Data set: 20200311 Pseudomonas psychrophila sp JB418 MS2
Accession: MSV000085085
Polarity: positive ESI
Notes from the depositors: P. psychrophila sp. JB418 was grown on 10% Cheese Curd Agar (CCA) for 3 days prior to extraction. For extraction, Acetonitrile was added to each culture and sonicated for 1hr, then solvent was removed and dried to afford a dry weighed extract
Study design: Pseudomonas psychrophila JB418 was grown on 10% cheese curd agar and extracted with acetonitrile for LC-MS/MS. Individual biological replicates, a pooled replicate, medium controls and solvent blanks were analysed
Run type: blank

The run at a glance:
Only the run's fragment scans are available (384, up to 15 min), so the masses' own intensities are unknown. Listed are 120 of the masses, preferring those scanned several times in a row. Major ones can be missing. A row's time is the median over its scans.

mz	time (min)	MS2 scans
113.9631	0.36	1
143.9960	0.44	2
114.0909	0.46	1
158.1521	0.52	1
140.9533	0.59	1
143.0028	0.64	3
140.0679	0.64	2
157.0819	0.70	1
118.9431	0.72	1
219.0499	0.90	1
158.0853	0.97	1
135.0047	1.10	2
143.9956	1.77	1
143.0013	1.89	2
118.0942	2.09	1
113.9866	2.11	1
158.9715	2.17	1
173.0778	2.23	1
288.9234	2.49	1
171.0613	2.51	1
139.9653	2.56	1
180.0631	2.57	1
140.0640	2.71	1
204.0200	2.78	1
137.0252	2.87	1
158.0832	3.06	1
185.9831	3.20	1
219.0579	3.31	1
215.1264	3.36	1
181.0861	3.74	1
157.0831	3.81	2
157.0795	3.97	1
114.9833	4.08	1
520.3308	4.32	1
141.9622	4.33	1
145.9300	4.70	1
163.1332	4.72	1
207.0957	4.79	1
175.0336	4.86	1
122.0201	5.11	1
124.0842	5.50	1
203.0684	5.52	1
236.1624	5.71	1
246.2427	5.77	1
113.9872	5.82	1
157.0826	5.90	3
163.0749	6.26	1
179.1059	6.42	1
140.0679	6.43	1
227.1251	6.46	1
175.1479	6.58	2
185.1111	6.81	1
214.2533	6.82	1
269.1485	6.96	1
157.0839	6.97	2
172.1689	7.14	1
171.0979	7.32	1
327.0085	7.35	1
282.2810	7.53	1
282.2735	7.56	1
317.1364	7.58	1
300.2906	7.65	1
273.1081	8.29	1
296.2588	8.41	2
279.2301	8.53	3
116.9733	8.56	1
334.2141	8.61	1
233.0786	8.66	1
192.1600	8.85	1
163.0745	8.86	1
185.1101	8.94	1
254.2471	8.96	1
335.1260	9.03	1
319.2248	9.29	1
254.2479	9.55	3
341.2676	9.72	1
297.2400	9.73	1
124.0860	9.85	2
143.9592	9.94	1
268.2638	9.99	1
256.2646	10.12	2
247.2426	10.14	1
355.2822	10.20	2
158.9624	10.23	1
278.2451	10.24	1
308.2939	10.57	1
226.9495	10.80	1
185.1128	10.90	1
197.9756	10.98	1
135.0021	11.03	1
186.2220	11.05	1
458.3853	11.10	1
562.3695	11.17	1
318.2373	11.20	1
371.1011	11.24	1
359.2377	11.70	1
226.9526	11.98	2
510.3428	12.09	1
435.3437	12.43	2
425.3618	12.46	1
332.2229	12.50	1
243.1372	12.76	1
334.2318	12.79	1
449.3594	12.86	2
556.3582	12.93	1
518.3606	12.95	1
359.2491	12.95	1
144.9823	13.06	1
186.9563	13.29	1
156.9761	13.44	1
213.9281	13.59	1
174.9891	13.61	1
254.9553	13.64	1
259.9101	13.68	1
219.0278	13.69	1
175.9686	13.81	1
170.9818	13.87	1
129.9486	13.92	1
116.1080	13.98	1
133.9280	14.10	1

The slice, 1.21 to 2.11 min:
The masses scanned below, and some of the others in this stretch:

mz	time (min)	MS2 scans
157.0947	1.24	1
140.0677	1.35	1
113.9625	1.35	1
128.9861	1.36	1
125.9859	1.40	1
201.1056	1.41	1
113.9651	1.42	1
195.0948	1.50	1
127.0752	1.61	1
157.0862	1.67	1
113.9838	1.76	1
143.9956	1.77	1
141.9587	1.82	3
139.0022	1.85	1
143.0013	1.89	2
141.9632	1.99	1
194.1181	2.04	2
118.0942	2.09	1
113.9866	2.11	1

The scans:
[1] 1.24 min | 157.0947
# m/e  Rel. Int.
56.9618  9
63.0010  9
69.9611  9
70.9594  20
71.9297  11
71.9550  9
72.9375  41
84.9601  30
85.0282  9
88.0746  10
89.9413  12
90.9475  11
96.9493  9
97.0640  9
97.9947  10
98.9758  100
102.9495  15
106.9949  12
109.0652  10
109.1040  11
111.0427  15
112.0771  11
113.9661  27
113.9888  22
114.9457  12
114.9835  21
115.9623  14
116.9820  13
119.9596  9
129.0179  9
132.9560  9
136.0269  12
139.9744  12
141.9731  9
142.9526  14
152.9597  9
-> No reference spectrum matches. No confident formula.

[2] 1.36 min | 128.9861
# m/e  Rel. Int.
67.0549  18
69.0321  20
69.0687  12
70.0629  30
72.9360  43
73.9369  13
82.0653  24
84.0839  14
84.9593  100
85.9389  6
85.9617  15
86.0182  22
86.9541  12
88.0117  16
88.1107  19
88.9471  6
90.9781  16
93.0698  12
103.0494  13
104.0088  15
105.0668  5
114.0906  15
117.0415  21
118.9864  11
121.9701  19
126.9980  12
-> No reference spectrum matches. No confident formula.

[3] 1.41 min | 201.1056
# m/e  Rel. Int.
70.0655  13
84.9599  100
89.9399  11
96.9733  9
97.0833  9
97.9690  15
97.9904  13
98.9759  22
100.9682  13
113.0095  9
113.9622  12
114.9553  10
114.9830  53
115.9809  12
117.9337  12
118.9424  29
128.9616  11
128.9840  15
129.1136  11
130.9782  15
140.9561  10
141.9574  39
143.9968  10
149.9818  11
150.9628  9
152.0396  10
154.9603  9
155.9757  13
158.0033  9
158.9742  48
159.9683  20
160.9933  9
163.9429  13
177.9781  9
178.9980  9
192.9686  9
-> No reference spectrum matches. No confident formula.

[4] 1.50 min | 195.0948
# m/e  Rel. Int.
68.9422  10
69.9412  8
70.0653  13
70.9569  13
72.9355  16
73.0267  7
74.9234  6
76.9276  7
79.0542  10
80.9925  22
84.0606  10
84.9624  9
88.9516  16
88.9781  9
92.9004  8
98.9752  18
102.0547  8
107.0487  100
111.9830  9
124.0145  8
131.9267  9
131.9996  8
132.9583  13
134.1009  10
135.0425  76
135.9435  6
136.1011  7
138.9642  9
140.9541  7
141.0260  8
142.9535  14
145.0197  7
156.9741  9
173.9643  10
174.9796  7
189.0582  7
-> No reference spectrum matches. No confident formula.

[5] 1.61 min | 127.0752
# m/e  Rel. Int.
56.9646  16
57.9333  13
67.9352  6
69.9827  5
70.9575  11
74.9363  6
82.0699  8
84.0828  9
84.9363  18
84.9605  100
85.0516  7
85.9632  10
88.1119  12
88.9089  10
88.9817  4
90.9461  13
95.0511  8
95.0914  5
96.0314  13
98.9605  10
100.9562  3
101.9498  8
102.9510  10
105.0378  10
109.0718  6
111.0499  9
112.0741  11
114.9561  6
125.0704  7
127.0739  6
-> Ion formula probably C7H11O2+. Some main peaks are unassigned, so the spectrum may be mixed.

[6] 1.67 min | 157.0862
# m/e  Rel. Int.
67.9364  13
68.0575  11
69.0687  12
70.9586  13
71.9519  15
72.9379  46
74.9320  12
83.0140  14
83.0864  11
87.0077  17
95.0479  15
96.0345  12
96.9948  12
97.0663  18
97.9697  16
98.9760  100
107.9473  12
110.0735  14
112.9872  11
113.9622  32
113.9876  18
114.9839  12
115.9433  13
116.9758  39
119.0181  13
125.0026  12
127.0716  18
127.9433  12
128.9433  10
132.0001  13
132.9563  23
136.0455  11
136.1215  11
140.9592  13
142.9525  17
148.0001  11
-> Ion formula probably C8H13O3+. Some main peaks are unassigned, so the spectrum may be mixed.

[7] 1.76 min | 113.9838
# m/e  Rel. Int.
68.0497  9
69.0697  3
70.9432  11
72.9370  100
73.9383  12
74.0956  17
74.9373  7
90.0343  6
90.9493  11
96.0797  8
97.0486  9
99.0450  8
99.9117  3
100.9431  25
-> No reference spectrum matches. No confident formula.

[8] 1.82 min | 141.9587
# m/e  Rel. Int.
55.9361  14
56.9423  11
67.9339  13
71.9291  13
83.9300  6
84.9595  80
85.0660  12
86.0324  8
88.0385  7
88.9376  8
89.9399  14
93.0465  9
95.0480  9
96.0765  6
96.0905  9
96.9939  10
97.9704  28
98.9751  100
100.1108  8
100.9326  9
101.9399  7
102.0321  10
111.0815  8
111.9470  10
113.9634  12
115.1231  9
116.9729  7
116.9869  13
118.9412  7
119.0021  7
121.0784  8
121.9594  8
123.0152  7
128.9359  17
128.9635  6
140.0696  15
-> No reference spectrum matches. No confident formula. Losses from the precursor: CO to 113.9634, CH2O to 111.9470.

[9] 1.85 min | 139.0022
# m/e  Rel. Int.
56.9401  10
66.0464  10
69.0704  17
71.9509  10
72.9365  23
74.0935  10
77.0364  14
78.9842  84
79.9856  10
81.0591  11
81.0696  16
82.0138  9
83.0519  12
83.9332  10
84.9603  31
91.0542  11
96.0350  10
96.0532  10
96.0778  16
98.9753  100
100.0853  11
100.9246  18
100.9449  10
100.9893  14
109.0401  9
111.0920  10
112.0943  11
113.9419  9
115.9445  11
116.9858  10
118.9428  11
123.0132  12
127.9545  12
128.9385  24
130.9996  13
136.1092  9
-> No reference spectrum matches. No confident formula.

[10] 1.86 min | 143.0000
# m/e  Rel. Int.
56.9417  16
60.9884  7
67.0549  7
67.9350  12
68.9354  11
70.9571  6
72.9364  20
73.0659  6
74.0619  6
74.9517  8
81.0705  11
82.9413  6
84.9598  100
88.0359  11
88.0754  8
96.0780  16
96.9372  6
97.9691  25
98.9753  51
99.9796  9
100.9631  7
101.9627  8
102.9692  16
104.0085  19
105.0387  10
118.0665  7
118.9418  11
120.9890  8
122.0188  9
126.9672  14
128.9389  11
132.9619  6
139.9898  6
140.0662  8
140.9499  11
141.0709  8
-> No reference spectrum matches. No confident formula.

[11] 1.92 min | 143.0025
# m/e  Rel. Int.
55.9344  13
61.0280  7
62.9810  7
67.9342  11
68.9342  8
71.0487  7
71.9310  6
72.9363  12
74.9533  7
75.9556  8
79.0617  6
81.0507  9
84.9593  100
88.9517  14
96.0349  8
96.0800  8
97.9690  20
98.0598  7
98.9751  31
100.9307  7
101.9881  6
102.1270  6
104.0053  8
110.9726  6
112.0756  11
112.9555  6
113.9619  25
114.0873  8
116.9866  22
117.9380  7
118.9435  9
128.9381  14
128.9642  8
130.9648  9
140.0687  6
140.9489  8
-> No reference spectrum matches. No confident formula.

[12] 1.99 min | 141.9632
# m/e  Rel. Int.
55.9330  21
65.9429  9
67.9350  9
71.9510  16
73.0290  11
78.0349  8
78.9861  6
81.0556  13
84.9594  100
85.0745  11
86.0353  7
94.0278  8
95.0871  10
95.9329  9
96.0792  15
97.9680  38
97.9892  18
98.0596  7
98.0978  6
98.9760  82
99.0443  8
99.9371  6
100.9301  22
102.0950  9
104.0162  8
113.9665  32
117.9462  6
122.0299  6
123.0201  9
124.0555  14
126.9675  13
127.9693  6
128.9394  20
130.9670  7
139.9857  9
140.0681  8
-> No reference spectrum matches. No confident formula.

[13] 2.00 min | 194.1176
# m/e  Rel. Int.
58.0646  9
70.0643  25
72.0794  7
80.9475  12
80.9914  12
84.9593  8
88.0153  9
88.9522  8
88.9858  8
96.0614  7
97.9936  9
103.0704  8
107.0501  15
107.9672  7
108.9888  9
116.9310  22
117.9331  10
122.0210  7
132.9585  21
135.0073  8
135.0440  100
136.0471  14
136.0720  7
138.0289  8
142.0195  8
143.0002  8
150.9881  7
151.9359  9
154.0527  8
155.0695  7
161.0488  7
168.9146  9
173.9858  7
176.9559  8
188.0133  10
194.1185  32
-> C11H16NO2+; most likely C11H15NO2 as [M+H]+. No structure assigned. Estimated probability 0.92.
Peak assignments: 58.0646 C3H8N+; 70.0643 C4H8N+; 107.0501 C7H7O+ (loss of C4H9NO); 135.0440 C8H7O2+ (loss of C3H9N); 194.1185 C11H16NO2+ (precursor)

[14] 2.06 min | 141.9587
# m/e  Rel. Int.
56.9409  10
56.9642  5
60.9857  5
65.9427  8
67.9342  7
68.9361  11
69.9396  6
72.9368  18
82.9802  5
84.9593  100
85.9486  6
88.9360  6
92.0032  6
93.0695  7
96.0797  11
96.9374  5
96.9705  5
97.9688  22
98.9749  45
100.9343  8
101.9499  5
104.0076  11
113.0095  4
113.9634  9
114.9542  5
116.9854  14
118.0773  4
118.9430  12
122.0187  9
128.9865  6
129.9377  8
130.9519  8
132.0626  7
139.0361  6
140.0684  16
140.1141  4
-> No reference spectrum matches. No confident formula. Losses from the precursor: CO2 to 97.9688.

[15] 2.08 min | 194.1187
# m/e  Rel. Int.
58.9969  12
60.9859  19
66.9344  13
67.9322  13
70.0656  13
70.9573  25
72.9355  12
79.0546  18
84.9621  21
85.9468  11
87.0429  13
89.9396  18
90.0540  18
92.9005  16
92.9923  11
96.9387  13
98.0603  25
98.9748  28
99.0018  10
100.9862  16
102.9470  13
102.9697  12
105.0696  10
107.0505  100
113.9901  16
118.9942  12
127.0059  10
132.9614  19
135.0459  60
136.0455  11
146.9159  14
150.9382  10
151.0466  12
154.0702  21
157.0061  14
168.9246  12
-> Ion formula probably C11H16NO2+. Some main peaks are unassigned, so the spectrum may be mixed.

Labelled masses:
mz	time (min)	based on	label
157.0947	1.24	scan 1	unlabelled
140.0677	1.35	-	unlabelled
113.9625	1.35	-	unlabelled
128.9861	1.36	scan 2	unlabelled
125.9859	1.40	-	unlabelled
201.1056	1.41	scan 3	unlabelled
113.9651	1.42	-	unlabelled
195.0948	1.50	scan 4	unlabelled
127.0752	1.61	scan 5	tentatively C7H11O2+ (the spectrum may be mixed)
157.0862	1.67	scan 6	tentatively C8H13O3+ (the spectrum may be mixed)
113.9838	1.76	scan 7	unlabelled
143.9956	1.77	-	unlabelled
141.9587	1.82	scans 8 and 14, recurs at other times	unlabelled (perhaps background, or a peak's tail)
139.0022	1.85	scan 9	unlabelled
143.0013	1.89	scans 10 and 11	unlabelled
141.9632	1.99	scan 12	unlabelled
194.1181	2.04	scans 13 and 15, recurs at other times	probably C11H15NO2 [M+H]+ (perhaps background, or a peak's tail)
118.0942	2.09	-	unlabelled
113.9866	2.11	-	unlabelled